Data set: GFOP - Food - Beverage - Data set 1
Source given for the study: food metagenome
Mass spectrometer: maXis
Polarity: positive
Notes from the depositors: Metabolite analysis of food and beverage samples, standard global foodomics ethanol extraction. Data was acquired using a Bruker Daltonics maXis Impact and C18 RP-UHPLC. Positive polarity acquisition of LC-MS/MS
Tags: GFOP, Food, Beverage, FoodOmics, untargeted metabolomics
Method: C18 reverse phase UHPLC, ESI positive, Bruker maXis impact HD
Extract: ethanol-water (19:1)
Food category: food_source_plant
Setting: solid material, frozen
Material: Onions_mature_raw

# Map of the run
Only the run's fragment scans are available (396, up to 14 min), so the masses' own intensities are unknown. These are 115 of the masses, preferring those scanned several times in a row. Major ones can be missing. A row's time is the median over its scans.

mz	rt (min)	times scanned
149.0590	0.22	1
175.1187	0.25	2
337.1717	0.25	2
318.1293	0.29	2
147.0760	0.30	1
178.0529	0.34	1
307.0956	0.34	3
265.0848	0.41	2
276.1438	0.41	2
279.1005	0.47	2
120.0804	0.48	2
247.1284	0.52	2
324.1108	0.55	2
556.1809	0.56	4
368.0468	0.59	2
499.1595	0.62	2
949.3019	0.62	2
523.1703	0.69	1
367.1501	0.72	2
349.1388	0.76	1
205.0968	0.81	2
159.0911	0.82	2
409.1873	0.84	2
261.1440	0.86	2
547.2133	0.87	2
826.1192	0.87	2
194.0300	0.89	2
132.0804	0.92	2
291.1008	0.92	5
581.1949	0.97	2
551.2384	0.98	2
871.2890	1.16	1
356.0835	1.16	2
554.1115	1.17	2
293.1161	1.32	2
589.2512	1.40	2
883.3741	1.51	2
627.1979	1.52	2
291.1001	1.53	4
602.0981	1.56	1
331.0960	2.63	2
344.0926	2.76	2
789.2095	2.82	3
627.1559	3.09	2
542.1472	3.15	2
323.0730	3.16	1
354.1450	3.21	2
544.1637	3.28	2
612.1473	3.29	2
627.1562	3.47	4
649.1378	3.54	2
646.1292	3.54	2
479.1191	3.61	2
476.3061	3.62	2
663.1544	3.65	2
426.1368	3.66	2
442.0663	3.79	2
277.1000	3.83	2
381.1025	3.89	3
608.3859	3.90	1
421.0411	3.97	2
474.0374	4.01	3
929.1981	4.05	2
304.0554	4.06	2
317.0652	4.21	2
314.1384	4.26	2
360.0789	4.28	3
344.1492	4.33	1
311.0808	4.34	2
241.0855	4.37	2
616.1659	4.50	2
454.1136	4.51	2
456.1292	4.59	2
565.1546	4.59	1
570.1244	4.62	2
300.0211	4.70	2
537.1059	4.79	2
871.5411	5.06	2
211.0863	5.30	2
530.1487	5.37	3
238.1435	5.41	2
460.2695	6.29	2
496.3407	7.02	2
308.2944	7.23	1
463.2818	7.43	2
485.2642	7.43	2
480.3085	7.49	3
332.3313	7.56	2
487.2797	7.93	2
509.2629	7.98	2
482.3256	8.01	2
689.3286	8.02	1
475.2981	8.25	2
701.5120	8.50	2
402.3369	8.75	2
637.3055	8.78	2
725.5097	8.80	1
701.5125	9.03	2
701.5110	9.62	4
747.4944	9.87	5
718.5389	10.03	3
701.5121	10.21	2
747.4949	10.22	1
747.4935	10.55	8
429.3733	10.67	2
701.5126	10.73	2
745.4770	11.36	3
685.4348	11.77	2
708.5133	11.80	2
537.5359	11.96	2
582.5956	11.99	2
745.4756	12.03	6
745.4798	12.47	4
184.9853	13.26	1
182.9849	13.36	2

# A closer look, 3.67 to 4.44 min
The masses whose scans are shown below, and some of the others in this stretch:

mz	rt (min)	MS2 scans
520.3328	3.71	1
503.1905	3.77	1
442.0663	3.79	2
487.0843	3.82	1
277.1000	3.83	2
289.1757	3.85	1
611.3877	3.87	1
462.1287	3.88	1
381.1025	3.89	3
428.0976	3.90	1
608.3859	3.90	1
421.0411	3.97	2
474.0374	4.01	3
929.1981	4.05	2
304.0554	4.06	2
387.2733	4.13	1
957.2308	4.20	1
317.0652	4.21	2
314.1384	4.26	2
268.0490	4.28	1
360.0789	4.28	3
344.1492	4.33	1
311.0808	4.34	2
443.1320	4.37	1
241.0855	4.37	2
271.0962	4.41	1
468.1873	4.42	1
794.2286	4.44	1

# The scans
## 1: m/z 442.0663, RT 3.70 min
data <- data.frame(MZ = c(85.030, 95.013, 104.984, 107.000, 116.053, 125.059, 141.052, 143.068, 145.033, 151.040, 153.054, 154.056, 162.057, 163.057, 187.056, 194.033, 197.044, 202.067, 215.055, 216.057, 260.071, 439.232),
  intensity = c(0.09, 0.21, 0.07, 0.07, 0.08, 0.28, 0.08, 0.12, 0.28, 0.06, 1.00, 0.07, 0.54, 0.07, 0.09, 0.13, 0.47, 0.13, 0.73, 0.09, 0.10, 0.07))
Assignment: Low-mass fragments fit 95.013 C5H3O2+. No confident formula. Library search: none.

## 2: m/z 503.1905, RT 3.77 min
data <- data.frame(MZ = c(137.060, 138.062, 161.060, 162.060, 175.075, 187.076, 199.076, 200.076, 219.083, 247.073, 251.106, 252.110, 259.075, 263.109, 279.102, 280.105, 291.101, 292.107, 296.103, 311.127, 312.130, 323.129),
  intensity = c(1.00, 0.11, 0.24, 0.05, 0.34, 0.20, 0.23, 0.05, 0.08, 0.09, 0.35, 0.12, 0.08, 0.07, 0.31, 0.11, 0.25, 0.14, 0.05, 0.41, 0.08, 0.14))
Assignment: Composition C26H31O10+; not identified further. (p = 1.00)

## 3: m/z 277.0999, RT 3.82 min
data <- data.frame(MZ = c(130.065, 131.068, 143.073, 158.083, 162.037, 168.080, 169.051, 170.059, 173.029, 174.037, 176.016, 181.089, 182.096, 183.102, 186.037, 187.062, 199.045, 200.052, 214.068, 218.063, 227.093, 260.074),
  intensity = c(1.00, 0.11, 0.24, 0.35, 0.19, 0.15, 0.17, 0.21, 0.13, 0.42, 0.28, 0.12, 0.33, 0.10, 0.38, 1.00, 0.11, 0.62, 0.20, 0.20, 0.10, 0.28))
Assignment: Best formula C14H16N2O2S as [M+H]+; not identified further.

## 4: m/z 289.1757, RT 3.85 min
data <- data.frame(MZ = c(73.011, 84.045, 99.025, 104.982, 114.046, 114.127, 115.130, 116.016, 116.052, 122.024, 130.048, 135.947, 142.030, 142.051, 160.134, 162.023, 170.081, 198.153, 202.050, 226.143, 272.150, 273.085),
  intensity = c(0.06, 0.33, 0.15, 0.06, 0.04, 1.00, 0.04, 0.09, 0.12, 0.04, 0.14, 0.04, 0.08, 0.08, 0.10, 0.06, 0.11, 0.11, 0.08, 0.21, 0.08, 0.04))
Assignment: Candidate ion formulas, none certain: C13H25N2O5+ 0.79. Top candidate: [M+H]+ of C13H24N2O5. Under C13H25N2O5+: fragment formulas: 226.143 C12H20NO3+, 170.081 C8H12NO3+, 114.127 C7H16N+, 104.982 C2HO5+, 84.045 C4H6NO+. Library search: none.

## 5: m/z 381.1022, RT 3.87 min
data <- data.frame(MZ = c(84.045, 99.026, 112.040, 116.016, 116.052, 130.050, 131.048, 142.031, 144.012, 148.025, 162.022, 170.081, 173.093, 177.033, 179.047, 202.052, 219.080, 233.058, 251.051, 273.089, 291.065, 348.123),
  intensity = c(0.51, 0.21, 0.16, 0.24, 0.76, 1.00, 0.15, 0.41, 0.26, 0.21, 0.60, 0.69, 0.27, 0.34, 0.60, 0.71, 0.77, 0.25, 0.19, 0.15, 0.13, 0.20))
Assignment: Low-mass fragments fit 170.081 C8H12NO3+, 130.050 C5H8NO3+, 112.040 C5H6NO2+, 84.045 C4H6NO+. Candidate ion formulas, none certain: C19H17N4O3S+ 0.09. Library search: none.

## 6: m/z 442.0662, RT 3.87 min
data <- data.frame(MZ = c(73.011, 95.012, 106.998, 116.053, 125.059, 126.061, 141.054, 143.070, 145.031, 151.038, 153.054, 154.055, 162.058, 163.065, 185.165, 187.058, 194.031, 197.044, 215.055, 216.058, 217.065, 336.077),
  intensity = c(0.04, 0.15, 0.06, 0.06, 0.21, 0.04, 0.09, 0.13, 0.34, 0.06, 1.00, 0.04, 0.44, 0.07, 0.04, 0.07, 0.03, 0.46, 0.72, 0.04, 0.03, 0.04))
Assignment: Low-mass fragments fit 143.070 C7H11O3+, 95.012 C5H3O2+. No confident formula. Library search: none.

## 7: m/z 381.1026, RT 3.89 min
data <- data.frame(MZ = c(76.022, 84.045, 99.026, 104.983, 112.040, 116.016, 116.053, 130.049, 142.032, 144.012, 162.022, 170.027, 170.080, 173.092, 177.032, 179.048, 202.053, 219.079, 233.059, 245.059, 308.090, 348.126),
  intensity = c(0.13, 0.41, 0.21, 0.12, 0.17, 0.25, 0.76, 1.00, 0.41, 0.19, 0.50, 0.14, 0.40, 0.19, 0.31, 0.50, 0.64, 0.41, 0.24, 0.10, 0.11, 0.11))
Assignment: Low-mass fragments fit 130.049 C5H8NO3+, 112.040 C5H6NO2+, 84.045 C4H6NO+. No confident formula. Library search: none.

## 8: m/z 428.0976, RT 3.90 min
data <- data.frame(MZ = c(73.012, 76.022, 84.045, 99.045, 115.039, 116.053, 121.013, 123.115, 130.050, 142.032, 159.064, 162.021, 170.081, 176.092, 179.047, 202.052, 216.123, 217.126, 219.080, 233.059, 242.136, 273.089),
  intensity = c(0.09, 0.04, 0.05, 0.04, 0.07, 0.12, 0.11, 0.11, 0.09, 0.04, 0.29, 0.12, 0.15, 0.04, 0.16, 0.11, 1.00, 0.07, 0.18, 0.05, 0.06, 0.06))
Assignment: Low-mass fragments fit 170.081 C8H12NO3+, 130.050 C5H8NO3+, 115.039 C5H7O3+. No confident formula. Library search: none.

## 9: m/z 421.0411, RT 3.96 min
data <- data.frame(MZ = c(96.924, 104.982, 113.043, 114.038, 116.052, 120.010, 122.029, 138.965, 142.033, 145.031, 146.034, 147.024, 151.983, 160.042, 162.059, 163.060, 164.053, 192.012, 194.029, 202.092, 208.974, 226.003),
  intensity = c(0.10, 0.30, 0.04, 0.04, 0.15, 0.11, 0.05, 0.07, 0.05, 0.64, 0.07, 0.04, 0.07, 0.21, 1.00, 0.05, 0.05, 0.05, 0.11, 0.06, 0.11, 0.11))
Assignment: No confident formula. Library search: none.

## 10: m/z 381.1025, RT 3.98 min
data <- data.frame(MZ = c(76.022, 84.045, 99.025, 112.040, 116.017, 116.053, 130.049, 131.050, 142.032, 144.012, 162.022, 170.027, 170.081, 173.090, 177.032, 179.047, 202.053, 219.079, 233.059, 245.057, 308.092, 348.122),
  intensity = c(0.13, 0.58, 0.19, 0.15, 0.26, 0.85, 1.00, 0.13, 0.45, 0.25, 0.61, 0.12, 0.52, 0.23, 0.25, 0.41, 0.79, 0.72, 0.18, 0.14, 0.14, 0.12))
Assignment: Low-mass fragments fit 130.049 C5H8NO3+, 112.040 C5H6NO2+, 84.045 C4H6NO+. No confident formula. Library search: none.

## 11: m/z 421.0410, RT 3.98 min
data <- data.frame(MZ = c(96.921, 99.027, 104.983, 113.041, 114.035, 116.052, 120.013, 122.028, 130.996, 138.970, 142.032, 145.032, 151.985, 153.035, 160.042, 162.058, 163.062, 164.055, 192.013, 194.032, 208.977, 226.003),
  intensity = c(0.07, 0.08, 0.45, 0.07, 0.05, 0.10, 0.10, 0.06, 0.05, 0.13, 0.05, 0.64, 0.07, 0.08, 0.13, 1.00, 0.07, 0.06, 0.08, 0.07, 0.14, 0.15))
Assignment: No confident formula. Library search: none.

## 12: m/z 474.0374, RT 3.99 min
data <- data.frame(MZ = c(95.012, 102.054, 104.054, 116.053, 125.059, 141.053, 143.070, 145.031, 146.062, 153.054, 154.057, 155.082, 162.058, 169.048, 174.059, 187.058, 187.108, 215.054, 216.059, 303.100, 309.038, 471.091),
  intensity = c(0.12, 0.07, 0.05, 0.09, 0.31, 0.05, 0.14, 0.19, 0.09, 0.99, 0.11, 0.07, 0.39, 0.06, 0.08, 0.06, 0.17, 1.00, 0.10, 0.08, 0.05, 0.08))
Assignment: Low-mass fragments fit 102.054 C4H8NO2+, 95.012 C5H3O2+. No confident formula. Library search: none.

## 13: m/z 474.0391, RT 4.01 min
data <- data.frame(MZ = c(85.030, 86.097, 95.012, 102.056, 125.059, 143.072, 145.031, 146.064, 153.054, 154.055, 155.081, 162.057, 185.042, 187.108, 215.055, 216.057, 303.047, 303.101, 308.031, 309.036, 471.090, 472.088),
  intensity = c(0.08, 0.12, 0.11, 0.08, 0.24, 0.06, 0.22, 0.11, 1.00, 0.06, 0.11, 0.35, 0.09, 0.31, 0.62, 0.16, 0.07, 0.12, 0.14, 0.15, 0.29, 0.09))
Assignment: Low-mass fragments fit 95.012 C5H3O2+, 86.097 C5H12N+. No confident formula. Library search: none.

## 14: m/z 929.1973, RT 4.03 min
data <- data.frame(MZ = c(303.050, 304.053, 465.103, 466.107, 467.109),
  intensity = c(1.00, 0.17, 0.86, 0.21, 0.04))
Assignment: Fragment formulas: 465.103 C21H21O12+, 303.050 C15H11O7+. Composition C42H41O24+; not identified further. (p = 0.98) Class: Flavonoids.

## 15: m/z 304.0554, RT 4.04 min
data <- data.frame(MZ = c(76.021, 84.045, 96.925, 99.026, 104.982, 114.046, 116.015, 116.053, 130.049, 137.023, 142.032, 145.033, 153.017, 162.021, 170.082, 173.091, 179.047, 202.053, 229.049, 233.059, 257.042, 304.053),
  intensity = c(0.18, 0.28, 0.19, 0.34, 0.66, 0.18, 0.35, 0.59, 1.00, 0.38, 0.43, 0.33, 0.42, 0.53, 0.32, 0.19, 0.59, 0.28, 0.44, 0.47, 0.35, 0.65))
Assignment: Low-mass fragments fit 130.049 C5H8NO3+, 84.045 C4H6NO+. No confident formula. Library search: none.

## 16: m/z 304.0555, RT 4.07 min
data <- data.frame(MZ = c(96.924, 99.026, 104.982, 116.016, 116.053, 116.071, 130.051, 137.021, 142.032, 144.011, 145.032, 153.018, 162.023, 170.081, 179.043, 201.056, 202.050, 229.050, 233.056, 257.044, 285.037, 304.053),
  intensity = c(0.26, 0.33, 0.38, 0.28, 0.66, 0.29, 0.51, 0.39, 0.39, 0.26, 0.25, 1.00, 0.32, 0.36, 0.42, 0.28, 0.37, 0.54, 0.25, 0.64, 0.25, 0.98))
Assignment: No confident formula. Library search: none.

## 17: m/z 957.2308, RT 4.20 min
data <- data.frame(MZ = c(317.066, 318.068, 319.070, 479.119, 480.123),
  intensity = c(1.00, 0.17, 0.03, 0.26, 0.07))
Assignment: Peaks explained: 479.119 C22H23O12+, 317.066 C16H13O7+. Composition C44H45O24+; not identified further. (p = 0.97). Class: Flavonoids.
Structure candidates for C22H22O12 [2M+H]+, most likely first: Isorhamnetin-3-O-glucoside, COc1cc(-c2oc3cc(O)cc(O)c3c(=O)c2OC2OC(CO)C(O)C(O)C2O)ccc1O (9%) | Rhamnetin 3-galactoside, COc1cc(O)c2c(=O)c(OC3OC(CO)C(O)C(O)C3O)c(-c3ccc(O)c(O)c3)oc2c1 (5%) | none of these (86%)

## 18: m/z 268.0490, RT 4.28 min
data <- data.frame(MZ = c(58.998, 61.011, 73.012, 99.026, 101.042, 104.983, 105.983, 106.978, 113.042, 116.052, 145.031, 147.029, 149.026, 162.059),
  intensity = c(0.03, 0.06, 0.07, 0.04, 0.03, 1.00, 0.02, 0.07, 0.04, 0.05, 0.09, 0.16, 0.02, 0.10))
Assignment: Assigned product ions: 162.059 C6H12NO2S+, 147.029 C6H11S2+, 145.031 C6H9O2S+, 104.983 C3H5S2+. Ion C9H18NO2S3+, likely [M+H]+ of C9H17NO2S3; structure open. (p = 0.91). Class: Carboxylic acids and derivatives.
Structure candidates for C9H17NO2S3 [M+H]+, most likely first: C=CCSSC(CC)SCC(N)C(=O)O (in silico) (17%) | none of these (83%)

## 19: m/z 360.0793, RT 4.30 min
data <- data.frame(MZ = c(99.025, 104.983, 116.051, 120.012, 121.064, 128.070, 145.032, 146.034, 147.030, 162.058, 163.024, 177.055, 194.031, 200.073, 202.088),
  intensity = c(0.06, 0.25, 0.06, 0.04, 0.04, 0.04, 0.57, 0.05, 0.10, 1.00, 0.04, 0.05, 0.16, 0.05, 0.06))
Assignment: No confident formula. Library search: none.

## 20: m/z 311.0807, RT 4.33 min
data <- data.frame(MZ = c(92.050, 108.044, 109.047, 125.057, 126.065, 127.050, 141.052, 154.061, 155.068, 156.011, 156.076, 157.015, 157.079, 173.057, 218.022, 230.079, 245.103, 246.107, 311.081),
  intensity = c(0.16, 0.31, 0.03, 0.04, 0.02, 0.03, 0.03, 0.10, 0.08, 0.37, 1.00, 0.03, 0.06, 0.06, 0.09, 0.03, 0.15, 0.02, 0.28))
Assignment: Peaks explained: 245.103 C12H13N4O2+, 156.076 C6H10N3O2+, 156.011 C6H6NO2S+, 154.061 C6H8N3O2+, 108.044 C6H6NO+, 92.050 C6H6N+. Likely Sulfadimethoxine, COc1cc(NS(=O)(=O)c2ccc(N)cc2)nc(OC)n1 (C12H14N4O4S, [M+H]+). (p = 0.79). Class: Benzene and substituted derivatives.
Structure candidates for C12H14N4O4S [M+H]+, most likely first: Sulfadimethoxine, COc1cc(NS(=O)(=O)c2ccc(N)cc2)nc(OC)n1 (79%) | sulphamoprine, COc1cc(OC)nc(NS(=O)(=O)c2ccc(N)cc2)n1 (9%) | Sulfadoxine, COc1ncnc(NS(=O)(=O)c2ccc(N)cc2)c1OC (5%) | none of these (7%)

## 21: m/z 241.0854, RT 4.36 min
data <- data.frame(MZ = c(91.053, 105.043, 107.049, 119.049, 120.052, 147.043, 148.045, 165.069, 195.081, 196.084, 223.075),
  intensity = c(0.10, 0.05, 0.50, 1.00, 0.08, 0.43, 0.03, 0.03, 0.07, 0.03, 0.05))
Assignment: Composition C15H13O3+; not identified further. (p = 1.00).
Structure candidates for C15H12O3 [M+H]+, most likely first: 3-(4-hydroxyphenyl)-2,3-dihydrochromen-4-one, O=C1c2ccccc2OCC1c1ccc(O)cc1 (17%) | 3-(4-hydroxyphenyl)-3,4-dihydrochromen-2-one, O=C1Oc2ccccc2CC1c1ccc(O)cc1 (3%) | none of these (80%)

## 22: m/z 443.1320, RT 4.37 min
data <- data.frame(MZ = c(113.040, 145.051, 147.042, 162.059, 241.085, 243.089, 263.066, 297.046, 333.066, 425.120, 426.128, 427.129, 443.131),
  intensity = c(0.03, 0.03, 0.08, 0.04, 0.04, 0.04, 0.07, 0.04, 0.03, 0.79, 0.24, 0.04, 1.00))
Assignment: Mass differences fit H2O to 425.120. Peaks explained: 425.120 C21H22NaO8+, 263.066 C15H12NaO3+, 241.085 C15H13O3+, 147.042 C7H8NaO2+. Tentative composition C21H24NaO9+. (p = 0.86)

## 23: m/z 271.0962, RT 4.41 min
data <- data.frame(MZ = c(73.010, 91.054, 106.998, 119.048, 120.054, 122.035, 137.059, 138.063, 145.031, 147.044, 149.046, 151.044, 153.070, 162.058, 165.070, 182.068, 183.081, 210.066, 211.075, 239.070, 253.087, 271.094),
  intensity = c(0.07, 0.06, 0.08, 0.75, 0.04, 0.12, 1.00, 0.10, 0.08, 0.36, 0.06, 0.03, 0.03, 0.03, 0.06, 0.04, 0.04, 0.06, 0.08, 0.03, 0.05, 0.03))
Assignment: Composition C16H15O4+; not identified further. (p = 1.00)

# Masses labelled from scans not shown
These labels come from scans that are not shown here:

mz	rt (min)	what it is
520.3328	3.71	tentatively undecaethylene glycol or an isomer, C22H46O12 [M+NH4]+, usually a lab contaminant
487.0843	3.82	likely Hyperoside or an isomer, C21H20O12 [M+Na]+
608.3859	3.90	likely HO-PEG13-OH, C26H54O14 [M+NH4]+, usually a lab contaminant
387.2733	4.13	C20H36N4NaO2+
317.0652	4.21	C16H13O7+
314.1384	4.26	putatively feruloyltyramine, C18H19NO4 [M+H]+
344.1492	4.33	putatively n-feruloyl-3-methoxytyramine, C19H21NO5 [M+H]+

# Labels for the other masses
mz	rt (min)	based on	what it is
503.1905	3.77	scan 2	C26H31O10+
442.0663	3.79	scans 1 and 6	unassigned
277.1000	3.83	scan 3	probably C14H16N2O2S [M+H]+
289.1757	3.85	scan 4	unassigned
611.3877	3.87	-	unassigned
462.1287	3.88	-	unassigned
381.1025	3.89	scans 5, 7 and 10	unassigned
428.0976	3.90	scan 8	unassigned
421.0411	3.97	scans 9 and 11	unassigned
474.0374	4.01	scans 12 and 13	unassigned
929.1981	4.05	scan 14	C42H41O24+
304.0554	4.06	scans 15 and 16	unassigned
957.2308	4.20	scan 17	C44H45O24+
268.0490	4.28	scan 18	probably C9H17NO2S3 [M+H]+
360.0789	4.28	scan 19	unassigned
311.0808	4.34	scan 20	likely Sulfadimethoxine, C12H14N4O4S [M+H]+, often an added standard
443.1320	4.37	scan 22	tentatively C21H24NaO9+
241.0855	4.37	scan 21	C15H13O3+
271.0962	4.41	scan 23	C16H15O4+
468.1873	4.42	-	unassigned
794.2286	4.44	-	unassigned